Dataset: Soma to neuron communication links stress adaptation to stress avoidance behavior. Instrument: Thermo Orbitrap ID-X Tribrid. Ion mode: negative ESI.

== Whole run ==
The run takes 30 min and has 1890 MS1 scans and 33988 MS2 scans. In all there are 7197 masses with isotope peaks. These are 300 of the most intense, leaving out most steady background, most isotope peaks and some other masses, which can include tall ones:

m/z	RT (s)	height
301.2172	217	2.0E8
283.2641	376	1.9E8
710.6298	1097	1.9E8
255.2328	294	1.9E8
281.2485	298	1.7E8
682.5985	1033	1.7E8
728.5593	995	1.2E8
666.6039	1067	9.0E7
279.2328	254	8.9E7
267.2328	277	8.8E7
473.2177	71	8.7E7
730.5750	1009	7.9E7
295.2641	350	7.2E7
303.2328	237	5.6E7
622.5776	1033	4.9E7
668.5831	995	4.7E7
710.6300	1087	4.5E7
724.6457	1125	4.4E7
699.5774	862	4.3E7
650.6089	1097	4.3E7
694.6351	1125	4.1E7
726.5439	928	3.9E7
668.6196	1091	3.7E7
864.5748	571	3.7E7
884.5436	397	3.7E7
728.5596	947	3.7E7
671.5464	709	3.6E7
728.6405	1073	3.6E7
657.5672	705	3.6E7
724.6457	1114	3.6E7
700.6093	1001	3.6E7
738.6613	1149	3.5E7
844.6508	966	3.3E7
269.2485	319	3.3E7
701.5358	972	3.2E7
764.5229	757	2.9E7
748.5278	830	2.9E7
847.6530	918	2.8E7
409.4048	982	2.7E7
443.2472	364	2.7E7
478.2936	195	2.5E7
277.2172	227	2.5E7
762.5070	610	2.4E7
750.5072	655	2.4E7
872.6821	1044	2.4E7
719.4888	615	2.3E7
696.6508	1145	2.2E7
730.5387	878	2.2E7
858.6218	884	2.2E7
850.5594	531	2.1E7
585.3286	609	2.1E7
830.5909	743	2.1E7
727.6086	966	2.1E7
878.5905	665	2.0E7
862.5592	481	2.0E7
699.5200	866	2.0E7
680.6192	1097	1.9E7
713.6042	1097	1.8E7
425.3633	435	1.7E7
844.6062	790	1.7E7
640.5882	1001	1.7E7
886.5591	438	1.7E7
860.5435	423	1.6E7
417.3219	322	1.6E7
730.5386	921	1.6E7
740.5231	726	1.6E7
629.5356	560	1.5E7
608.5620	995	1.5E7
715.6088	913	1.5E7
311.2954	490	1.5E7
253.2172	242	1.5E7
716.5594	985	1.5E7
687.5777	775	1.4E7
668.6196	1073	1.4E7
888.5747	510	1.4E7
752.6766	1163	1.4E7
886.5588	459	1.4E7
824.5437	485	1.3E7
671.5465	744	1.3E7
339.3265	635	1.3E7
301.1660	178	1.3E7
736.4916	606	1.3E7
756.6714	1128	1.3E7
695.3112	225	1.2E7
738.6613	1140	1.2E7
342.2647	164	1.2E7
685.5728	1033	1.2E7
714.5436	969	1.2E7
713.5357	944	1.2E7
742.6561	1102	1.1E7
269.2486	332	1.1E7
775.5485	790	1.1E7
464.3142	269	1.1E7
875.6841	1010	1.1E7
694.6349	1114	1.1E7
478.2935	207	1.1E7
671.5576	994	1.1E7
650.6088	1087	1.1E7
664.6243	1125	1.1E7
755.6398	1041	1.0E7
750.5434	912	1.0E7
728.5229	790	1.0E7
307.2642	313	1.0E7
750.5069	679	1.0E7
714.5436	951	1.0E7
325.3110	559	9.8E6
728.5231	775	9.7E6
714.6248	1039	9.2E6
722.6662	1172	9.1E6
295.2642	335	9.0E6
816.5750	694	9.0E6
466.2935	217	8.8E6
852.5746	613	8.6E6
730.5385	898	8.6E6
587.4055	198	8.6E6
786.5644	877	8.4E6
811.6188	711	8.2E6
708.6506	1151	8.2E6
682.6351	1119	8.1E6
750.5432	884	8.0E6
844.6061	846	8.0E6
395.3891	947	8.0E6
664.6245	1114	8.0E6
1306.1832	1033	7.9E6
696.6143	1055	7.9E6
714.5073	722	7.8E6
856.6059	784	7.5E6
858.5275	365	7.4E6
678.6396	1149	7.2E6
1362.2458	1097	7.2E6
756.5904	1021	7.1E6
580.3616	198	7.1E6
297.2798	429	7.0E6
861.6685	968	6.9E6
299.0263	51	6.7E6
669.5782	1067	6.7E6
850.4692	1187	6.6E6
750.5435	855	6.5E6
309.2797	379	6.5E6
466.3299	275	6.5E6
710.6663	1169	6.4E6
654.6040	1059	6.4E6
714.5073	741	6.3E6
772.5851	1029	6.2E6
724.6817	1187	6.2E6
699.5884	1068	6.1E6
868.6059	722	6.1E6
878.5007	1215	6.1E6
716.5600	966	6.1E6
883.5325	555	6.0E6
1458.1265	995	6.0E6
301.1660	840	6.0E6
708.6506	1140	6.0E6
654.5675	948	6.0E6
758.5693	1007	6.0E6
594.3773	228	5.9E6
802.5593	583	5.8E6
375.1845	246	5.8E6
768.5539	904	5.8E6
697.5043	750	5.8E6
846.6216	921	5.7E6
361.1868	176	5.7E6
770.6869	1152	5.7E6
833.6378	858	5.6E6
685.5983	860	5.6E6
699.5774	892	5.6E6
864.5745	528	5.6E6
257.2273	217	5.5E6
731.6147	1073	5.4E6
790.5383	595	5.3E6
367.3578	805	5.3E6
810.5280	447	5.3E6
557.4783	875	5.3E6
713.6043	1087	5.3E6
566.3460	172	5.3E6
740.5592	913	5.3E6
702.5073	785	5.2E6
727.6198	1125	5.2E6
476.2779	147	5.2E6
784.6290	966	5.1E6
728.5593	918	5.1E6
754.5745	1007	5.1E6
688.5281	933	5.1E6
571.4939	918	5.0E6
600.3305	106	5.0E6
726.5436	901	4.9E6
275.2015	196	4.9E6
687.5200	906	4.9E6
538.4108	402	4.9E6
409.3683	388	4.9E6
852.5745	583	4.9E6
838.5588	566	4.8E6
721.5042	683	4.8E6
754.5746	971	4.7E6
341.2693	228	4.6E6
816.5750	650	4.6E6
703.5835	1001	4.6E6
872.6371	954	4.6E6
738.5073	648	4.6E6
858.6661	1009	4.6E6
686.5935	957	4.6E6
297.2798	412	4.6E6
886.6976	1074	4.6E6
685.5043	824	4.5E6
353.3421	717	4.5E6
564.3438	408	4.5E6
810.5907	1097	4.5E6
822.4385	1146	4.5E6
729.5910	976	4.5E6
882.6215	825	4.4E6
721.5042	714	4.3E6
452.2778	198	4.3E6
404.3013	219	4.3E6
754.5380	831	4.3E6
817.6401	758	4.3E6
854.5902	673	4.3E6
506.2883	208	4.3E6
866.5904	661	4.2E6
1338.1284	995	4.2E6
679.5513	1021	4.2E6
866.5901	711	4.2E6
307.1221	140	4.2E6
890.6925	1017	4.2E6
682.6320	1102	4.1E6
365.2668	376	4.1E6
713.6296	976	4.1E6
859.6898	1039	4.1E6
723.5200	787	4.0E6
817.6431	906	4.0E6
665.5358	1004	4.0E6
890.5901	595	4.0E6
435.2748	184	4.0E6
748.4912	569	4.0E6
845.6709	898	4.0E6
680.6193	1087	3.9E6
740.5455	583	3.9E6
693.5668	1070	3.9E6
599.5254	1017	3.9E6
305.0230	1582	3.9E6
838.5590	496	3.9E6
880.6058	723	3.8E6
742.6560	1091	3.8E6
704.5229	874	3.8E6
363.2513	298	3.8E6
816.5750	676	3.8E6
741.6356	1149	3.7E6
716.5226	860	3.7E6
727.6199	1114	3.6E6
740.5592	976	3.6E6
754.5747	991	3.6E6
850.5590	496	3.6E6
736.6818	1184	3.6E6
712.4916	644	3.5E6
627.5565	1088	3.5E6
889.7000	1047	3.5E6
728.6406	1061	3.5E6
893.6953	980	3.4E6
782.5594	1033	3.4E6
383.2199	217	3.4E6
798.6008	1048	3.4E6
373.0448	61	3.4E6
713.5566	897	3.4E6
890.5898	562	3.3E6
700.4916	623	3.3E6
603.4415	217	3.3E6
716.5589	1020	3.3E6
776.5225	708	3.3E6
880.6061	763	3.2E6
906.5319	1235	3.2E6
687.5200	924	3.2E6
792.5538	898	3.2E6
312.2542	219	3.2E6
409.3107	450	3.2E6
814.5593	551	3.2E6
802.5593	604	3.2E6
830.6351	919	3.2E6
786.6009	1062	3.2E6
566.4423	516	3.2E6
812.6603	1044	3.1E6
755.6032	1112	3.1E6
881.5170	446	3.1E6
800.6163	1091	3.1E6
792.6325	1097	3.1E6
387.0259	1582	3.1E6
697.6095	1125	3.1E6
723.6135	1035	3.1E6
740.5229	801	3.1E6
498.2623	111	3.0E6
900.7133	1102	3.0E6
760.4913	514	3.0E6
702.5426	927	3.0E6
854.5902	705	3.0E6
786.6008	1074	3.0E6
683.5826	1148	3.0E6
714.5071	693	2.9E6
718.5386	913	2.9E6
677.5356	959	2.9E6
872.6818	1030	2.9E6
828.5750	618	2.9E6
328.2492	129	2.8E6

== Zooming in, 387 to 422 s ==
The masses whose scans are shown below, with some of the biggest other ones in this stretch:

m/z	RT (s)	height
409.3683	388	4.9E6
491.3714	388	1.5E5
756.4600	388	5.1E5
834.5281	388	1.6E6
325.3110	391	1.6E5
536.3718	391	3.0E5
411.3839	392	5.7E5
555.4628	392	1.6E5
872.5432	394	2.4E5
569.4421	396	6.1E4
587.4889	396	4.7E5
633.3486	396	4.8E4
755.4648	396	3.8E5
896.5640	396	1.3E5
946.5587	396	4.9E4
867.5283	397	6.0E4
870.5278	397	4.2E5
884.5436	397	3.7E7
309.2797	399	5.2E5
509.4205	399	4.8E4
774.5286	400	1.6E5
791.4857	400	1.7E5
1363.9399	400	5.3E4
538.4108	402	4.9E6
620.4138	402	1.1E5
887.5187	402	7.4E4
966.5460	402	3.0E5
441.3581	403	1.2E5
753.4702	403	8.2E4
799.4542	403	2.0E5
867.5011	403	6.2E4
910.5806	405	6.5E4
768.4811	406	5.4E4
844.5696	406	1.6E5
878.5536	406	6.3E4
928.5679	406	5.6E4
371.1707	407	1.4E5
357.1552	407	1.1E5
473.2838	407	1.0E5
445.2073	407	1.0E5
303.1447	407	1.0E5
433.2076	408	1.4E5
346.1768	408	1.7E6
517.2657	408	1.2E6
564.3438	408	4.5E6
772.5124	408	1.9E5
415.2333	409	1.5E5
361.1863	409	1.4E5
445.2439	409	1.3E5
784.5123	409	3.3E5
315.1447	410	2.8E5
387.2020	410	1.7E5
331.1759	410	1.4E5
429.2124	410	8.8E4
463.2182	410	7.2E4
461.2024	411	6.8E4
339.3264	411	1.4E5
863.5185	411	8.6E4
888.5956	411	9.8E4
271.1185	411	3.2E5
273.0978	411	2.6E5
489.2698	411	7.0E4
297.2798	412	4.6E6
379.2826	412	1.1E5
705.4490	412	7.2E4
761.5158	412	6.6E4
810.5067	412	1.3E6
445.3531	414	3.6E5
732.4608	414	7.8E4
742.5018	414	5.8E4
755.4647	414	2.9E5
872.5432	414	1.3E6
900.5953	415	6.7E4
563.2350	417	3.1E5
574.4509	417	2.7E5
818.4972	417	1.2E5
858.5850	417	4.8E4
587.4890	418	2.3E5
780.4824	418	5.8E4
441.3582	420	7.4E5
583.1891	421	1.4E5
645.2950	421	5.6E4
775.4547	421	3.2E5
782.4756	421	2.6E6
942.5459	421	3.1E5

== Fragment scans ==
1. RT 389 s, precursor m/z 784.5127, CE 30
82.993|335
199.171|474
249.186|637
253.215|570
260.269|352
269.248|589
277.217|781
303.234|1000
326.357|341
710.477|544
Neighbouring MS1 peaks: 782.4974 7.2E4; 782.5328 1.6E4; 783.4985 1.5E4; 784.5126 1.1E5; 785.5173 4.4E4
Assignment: Fragments are those of a phosphatidylcholine. Mass fits PC 12:0_20:4, C40H72NO8P, as [M+CH3COO]-.
Peak assignments:
199.171 = C12H23O2-
249.186 = C16H25O2-
269.248 = C17H33O2-
277.217 = C18H29O2-
303.234 = C20H31O2-
710.477 = C39H69NO8P- (loss of C3H6O2)

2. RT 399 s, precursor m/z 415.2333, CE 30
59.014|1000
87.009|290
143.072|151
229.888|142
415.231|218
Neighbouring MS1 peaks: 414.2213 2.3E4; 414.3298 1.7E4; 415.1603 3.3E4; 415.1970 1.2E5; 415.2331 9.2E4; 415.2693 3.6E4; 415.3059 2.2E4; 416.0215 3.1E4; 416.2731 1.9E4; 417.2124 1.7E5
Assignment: Ion formula C21H35O8-; adduct and structure open.
Peak assignments:
59.014 = C2H3O2-
87.009 = C3H3O3-
143.072 = C7H11O3-
415.231 = C21H35O8- (precursor)

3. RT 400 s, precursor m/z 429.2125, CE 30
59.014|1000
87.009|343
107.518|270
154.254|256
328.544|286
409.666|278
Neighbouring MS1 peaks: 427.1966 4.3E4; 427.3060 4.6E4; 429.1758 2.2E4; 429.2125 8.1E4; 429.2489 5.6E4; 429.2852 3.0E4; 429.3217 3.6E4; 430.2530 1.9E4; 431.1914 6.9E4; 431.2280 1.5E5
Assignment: Best ion formula, uncertain: C21H33O9-. The spectrum may be mixed.
Peak assignments:
59.014 = C2H3O2-
87.009 = C3H3O3-

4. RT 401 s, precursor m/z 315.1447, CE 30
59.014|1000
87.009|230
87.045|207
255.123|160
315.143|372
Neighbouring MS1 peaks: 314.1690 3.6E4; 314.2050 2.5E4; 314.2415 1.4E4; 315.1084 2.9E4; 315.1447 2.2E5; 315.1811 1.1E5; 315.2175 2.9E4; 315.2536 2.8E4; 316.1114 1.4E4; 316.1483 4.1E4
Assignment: Ion formula C15H23O7-; adduct and structure open.
Peak assignments:
59.014 = C2H3O2-
87.009 = C3H3O3-
87.045 = C4H7O2-
255.123 = C13H19O5- (loss of C2H4O2)
315.143 = C15H23O7- (precursor)

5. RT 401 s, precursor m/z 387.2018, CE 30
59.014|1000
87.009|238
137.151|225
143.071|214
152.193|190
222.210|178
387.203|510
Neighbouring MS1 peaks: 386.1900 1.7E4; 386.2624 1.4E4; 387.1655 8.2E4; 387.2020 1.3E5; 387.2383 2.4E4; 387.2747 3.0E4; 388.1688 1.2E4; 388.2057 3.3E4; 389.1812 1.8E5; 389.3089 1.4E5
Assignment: Ion formula C19H31O8-; adduct and structure open.
Peak assignments:
59.014 = C2H3O2-
87.009 = C3H3O3-
143.071 = C7H11O3-
387.203 = C19H31O8- (precursor)

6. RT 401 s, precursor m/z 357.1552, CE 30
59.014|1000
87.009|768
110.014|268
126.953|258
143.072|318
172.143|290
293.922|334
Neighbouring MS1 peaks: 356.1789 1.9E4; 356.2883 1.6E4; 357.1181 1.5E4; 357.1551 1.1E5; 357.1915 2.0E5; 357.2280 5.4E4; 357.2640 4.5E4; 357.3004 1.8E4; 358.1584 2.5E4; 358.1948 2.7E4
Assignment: Ion formula C17H25O8-; adduct and structure open.
Peak assignments:
59.014 = C2H3O2-
87.009 = C3H3O3-
143.072 = C7H11O3-

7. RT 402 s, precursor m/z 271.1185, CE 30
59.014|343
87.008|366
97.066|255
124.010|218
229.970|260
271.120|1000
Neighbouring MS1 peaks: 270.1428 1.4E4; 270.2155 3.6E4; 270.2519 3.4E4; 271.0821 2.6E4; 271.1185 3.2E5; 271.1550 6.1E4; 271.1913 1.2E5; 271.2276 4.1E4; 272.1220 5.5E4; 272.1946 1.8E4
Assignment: Ion formula C13H19O6-; adduct and structure open. This scan alone may not settle the call.
Peak assignments:
59.014 = C2H3O2-
87.008 = C3H3O3- (loss of C10H16O3)
97.066 = C6H9O- (loss of C7H10O5)
271.120 = C13H19O6- (precursor)

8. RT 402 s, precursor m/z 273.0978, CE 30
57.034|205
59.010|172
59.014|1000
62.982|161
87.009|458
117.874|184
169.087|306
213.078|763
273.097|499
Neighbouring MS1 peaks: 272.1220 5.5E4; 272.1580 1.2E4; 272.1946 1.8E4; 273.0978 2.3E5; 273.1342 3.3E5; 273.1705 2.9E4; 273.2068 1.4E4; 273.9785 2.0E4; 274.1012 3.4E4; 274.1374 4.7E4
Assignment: Ion formula C12H17O7-; adduct and structure open.
Peak assignments:
57.034 = C3H5O-
59.014 = C2H3O2-
87.009 = C3H3O3- (loss of C9H14O4)
169.087 = C9H13O3- (loss of C3H4O4)
213.078 = C10H13O5- (loss of C2H4O2)
273.097 = C12H17O7- (precursor)

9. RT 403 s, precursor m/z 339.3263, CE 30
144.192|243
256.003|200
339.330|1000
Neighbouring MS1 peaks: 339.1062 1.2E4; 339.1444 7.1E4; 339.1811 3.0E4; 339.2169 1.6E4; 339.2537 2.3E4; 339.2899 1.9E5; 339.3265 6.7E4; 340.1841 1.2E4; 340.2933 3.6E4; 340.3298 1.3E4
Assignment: Best ion formula, uncertain: C22H43O2-. This scan alone may not settle the call. The spectrum may be mixed.

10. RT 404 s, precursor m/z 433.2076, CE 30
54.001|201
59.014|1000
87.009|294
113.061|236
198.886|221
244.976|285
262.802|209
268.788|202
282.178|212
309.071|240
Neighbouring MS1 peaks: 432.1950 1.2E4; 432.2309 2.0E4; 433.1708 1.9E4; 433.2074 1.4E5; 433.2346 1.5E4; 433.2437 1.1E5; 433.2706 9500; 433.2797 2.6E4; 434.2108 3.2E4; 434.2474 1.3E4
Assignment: Ion formula C20H33O10-; adduct and structure open. This scan alone may not settle the call. The spectrum may be mixed.

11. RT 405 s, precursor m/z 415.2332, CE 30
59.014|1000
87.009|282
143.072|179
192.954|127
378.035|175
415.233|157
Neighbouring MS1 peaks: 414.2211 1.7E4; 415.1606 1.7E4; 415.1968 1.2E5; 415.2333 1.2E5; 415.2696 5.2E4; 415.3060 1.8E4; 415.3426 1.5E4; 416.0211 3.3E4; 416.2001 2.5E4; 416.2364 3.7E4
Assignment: Ion formula C21H35O8-; adduct and structure open.
Peak assignments:
59.014 = C2H3O2-
87.009 = C3H3O3-
143.072 = C7H11O3-
415.233 = C21H35O8- (precursor)

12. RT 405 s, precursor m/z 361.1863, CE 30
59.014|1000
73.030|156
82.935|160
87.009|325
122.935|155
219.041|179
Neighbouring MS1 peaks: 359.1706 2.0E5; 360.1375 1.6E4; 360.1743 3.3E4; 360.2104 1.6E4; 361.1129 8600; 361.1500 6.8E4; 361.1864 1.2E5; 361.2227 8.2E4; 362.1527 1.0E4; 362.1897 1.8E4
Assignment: Ion formula C17H29O8-; adduct and structure open.
Peak assignments:
59.014 = C2H3O2-
73.030 = C3H5O2-
87.009 = C3H3O3-

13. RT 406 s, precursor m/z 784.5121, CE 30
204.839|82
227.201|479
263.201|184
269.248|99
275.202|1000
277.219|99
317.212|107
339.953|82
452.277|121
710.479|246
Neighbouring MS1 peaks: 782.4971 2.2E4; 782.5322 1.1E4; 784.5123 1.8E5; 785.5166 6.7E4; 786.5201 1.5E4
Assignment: Fragments are those of a phosphatidylcholine. Mass fits PC 14:0_18:4, C40H72NO8P, as [M+CH3COO]-.
Peak assignments:
227.201 = C14H27O2-
263.201 = C17H27O2-
269.248 = C17H33O2-
275.202 = C18H27O2-
317.212 = C20H29O3-
452.277 = C21H43NO7P-

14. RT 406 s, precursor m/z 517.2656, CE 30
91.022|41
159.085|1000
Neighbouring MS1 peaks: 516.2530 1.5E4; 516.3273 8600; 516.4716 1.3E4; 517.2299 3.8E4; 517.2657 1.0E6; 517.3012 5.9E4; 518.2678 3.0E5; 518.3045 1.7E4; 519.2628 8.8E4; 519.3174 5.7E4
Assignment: Level 4: C26H46O6S2 | [M-H]-.
Peak assignments:
91.022 = C3H7OS-
159.085 = C8H15OS-

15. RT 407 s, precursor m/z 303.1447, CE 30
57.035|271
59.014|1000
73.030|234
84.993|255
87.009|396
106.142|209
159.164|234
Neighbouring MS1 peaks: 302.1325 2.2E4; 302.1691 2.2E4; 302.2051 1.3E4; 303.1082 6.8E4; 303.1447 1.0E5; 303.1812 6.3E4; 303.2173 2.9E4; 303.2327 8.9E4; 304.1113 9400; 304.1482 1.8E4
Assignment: Ion formula C14H23O7-; adduct and structure open.
Peak assignments:
57.035 = C3H5O-
59.014 = C2H3O2-
73.030 = C3H5O2-
84.993 = C3HO3-
87.009 = C3H3O3-

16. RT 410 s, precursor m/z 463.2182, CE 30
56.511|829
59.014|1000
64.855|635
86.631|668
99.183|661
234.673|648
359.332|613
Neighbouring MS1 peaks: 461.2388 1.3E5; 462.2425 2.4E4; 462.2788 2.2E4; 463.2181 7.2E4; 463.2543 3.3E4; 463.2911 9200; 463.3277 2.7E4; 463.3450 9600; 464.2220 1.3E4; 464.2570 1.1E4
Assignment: Best ion formula, uncertain: C21H35O11-. This ion alone may not settle the call. Much of the strong signal is not assigned to this ion. The spectrum may be mixed.

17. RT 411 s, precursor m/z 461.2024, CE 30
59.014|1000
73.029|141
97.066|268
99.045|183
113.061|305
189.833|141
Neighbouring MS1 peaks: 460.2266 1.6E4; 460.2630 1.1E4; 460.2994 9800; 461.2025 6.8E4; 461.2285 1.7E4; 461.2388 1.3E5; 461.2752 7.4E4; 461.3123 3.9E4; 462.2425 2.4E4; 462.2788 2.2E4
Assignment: Ion formula C21H33O11-; adduct and structure open.
Peak assignments:
59.014 = C2H3O2-
73.029 = C3H5O2-
97.066 = C6H9O-
99.045 = C5H7O2-
113.061 = C6H9O2-

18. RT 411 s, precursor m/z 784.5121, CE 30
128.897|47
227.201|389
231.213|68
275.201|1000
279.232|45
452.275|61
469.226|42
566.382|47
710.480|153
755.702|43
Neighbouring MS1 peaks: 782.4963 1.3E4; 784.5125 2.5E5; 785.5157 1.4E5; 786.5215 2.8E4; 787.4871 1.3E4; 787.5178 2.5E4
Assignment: Fragments are those of a phosphatidylcholine. Mass fits PC 14:0_18:4, C40H72NO8P, as [M+CH3COO]-.
Peak assignments:
227.201 = C14H27O2-
231.213 = C17H27-
275.201 = C18H27O2-
279.232 = C18H31O2-
566.382 = C28H57NO8P-

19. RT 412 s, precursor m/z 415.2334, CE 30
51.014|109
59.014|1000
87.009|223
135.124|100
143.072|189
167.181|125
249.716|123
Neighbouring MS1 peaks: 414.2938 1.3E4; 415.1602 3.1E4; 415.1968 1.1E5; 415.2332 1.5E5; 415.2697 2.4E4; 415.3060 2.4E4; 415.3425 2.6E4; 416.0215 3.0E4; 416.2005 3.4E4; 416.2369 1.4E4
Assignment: Ion formula C21H35O8-; adduct and structure open.
Peak assignments:
59.014 = C2H3O2-
87.009 = C3H3O3-
143.072 = C7H11O3-
167.181 = C12H23-

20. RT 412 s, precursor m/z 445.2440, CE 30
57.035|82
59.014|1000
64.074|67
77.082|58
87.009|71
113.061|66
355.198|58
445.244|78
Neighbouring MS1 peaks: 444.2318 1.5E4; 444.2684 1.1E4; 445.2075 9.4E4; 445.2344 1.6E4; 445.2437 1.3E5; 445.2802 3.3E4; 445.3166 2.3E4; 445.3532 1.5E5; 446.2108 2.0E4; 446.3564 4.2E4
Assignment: Best ion formula, uncertain: C22H37O9-. The spectrum may be mixed.
Peak assignments:
57.035 = C3H5O-
59.014 = C2H3O2-
87.009 = C3H3O3-
113.061 = C6H9O2-
355.198 = C15H31O9- (loss of C7H6)
445.244 = C22H37O9- (precursor)

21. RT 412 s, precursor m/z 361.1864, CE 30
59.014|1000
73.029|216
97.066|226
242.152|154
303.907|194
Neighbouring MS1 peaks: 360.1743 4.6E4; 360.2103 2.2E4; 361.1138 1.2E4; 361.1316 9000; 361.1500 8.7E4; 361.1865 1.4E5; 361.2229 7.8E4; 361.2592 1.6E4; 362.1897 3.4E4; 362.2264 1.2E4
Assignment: Ion formula C17H29O8-; adduct and structure open.
Peak assignments:
59.014 = C2H3O2-
73.029 = C3H5O2-
97.066 = C6H9O-

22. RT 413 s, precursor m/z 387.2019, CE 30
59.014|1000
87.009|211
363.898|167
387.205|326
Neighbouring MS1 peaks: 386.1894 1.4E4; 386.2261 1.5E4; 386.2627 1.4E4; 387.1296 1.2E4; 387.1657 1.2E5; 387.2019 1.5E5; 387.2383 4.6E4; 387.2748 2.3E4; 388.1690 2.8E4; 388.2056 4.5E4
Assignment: Ion formula C19H31O8-; adduct and structure open.
Peak assignments:
59.014 = C2H3O2-
87.009 = C3H3O3-
387.205 = C19H31O8- (precursor)

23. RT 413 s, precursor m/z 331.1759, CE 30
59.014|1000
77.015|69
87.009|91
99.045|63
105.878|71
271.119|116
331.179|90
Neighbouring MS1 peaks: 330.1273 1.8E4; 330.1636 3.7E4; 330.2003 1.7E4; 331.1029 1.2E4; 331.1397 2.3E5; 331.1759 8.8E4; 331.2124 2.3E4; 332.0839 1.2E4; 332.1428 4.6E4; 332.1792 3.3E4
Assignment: Ion formula C16H27O7-; adduct and structure open.
Peak assignments:
59.014 = C2H3O2-
87.009 = C3H3O3-
99.045 = C5H7O2-
271.119 = C13H19O6- (loss of C3H8O)
331.179 = C16H27O7- (precursor)

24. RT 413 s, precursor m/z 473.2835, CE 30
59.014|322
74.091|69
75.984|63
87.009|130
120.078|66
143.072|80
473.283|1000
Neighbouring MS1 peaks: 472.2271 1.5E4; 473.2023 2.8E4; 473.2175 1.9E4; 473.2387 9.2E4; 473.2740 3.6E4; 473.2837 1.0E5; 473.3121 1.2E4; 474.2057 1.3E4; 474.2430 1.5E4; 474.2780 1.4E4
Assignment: Formula: undetermined. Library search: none. The spectrum may be mixed.

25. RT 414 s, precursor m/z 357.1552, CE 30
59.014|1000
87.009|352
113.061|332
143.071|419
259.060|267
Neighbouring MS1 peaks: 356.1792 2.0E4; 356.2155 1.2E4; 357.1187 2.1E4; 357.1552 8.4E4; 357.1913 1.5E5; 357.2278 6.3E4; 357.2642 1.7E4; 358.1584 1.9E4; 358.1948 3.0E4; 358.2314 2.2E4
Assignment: Ion formula C17H25O8-; adduct and structure open.
Peak assignments:
59.014 = C2H3O2-
87.009 = C3H3O3-
113.061 = C6H9O2-
143.071 = C7H11O3-
259.060 = C14H11O5-

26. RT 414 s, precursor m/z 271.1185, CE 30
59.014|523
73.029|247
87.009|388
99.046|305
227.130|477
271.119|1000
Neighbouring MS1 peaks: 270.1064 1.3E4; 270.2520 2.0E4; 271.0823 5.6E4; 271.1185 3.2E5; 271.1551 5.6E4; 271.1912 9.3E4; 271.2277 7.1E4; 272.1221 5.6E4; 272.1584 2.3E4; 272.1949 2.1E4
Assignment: Ion formula C13H19O6-; adduct and structure open.
Peak assignments:
59.014 = C2H3O2-
73.029 = C3H5O2- (loss of C10H14O4)
87.009 = C3H3O3- (loss of C10H16O3)
99.046 = C5H7O2- (loss of C8H12O4)
271.119 = C13H19O6- (precursor)

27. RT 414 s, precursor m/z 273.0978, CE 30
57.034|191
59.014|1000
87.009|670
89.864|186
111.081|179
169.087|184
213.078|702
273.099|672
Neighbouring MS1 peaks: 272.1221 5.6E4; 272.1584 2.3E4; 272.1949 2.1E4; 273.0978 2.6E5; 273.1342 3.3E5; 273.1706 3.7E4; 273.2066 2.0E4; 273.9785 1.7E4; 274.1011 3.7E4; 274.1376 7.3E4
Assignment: Ion formula C12H17O7-; adduct and structure open.
Peak assignments:
57.034 = C3H5O-
59.014 = C2H3O2-
87.009 = C3H3O3- (loss of C9H14O4)
111.081 = C7H11O- (loss of C5H6O6)
169.087 = C9H13O3- (loss of C3H4O4)
273.099 = C12H17O7- (precursor)

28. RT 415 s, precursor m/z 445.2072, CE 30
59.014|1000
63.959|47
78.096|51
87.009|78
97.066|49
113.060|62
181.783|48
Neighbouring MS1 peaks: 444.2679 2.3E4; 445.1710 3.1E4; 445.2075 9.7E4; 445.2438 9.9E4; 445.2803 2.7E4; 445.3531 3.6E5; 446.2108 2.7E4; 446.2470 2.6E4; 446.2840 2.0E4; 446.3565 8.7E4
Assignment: Best ion formula, uncertain: C21H33O10-. The spectrum may be mixed.
Peak assignments:
59.014 = C2H3O2-
87.009 = C3H3O3-
97.066 = C6H9O-
113.060 = C6H9O2-

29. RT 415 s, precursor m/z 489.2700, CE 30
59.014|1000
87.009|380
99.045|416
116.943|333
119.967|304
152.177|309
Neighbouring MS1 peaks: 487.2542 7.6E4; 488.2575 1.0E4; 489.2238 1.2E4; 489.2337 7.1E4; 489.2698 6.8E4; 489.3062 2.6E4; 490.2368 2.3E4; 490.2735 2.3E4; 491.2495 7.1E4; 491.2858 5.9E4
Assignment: Best ion formula, uncertain: C24H41O10-. This ion alone may not settle the call. The spectrum may be mixed.
Peak assignments:
59.014 = C2H3O2-
87.009 = C3H3O3-
99.045 = C5H7O2-

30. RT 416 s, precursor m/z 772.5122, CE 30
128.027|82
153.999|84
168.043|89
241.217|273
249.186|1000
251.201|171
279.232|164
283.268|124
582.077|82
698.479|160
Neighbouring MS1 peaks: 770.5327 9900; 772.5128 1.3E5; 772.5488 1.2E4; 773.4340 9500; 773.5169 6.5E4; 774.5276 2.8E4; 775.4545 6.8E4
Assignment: PC 15:0_16:3, C39H72NO8P, [M+CH3COO]-; phosphatidylcholine by its class-specific fragments.
Peak assignments:
153.999 = C2H4NO7-
168.043 = C4H11NO4P-
241.217 = C15H29O2-
249.186 = C16H25O2-
251.201 = C16H27O2-
279.232 = C18H31O2-

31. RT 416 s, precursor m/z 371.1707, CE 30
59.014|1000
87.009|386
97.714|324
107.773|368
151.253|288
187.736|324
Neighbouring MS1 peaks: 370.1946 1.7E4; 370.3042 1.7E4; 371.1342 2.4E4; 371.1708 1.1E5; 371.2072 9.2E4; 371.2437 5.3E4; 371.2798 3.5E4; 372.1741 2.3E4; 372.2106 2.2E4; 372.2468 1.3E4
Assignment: Ion formula C18H27O8-; adduct and structure open. The spectrum may be mixed.
Peak assignments:
59.014 = C2H3O2-
87.009 = C3H3O3-

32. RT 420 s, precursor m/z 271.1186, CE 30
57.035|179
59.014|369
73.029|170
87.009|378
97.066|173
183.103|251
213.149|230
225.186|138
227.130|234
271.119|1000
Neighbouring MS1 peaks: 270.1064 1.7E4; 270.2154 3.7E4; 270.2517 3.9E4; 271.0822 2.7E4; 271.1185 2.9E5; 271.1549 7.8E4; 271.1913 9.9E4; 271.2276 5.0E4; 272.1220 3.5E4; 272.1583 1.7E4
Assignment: Ion formula C13H19O6-; adduct and structure open.
Peak assignments:
57.035 = C3H5O-
59.014 = C2H3O2-
73.029 = C3H5O2- (loss of C10H14O4)
87.009 = C3H3O3- (loss of C10H16O3)
97.066 = C6H9O- (loss of C7H10O5)
183.103 = C10H15O3- (loss of C3H4O3)
227.130 = C12H19O4- (loss of CO2)
271.119 = C13H19O6- (precursor)

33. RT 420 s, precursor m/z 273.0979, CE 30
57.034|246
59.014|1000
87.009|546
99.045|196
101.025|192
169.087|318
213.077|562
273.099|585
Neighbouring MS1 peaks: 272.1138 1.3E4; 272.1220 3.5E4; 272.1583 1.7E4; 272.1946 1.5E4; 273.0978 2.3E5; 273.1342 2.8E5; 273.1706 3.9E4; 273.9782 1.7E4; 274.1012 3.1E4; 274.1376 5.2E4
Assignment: Ion formula C12H17O7-; adduct and structure open.
Peak assignments:
57.034 = C3H5O-
59.014 = C2H3O2-
87.009 = C3H3O3- (loss of C9H14O4)
99.045 = C5H7O2- (loss of C7H10O5)
101.025 = C4H5O3- (loss of C8H12O4)
169.087 = C9H13O3- (loss of C3H4O4)
213.077 = C10H13O5- (loss of C2H4O2)
273.099 = C12H17O7- (precursor)

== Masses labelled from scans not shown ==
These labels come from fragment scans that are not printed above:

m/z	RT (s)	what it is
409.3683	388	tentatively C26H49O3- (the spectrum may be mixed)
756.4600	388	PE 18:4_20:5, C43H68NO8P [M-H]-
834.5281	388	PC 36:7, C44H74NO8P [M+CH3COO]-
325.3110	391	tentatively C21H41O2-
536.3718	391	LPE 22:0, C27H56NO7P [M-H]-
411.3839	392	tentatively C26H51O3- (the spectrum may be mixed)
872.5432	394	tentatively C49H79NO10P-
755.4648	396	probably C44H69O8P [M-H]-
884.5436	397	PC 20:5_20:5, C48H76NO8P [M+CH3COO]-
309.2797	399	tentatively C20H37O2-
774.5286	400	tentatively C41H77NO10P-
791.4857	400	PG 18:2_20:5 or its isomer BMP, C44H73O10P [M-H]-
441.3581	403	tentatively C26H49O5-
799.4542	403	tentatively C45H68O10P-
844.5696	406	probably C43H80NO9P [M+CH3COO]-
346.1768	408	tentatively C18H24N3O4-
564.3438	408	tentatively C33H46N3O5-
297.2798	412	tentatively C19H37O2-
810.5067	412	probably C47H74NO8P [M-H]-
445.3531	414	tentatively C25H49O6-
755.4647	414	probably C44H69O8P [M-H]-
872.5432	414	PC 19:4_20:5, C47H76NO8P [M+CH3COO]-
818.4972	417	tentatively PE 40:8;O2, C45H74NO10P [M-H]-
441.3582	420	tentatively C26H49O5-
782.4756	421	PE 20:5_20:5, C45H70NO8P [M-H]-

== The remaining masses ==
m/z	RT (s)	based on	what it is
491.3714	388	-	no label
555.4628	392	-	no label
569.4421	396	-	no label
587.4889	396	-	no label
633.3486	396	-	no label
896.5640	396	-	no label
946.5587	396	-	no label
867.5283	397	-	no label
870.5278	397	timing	probably [M+HCOO]- of the molecule that gives 884.5436 (PC 20:5_20:5)
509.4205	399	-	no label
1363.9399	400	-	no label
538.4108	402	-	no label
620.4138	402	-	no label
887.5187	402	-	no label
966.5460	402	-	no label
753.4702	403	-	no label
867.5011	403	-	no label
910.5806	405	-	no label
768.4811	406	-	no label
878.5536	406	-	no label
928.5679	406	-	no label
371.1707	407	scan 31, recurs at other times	C18H27O8- (the spectrum may be mixed) (perhaps background, or a peak's tail)
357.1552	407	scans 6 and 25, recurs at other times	C17H25O8- (perhaps background, or a peak's tail)
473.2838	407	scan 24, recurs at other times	no label (perhaps background, or a peak's tail)
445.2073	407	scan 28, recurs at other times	tentatively C21H33O10- (the spectrum may be mixed) (perhaps background, or a peak's tail)
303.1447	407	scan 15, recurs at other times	C14H23O7- (perhaps background, or a peak's tail)
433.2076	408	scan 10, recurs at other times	probably C20H33O10- (the spectrum may be mixed) (perhaps background, or a peak's tail)
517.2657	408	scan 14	probably C26H46O6S2 [M-H]-
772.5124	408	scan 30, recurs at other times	PC 15:0_16:3, C39H72NO8P [M+CH3COO]- (perhaps background, or a peak's tail)
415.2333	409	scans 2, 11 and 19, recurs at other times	C21H35O8- (perhaps background, or a peak's tail)
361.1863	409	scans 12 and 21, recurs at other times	C17H29O8- (perhaps background, or a peak's tail)
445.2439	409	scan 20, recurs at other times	tentatively C22H37O9- (the spectrum may be mixed) (perhaps background, or a peak's tail)
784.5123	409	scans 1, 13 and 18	PC 12:0_20:4, C40H72NO8P [M+CH3COO]-
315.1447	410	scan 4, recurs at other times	C15H23O7- (perhaps background, or a peak's tail)
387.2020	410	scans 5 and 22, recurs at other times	C19H31O8- (perhaps background, or a peak's tail)
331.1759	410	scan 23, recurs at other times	C16H27O7- (perhaps background, or a peak's tail)
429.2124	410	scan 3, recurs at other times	tentatively C21H33O9- (the spectrum may be mixed) (perhaps background, or a peak's tail)
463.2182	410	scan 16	tentatively C21H35O11- (the spectrum may be mixed)
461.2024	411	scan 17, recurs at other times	C21H33O11- (perhaps background, or a peak's tail)
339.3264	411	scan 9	tentatively C22H43O2- (the spectrum may be mixed)
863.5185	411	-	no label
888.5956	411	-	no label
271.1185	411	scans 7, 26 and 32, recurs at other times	probably C13H19O6- (perhaps background, or a peak's tail)
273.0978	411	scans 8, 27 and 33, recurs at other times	C12H17O7- (perhaps background, or a peak's tail)
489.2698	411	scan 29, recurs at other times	tentatively C24H41O10- (the spectrum may be mixed) (perhaps background, or a peak's tail)
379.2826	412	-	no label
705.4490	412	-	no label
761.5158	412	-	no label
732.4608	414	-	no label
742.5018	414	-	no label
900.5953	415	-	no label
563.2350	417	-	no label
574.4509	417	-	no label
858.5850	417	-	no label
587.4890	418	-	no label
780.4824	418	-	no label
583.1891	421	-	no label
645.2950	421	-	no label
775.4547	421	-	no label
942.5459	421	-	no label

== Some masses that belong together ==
- At 397 s, 2 masses probably come from one molecule, PC 20:5_20:5 (C48H76NO8P): 884.5436 [M+CH3COO]- and 870.5278 [M+HCOO]-.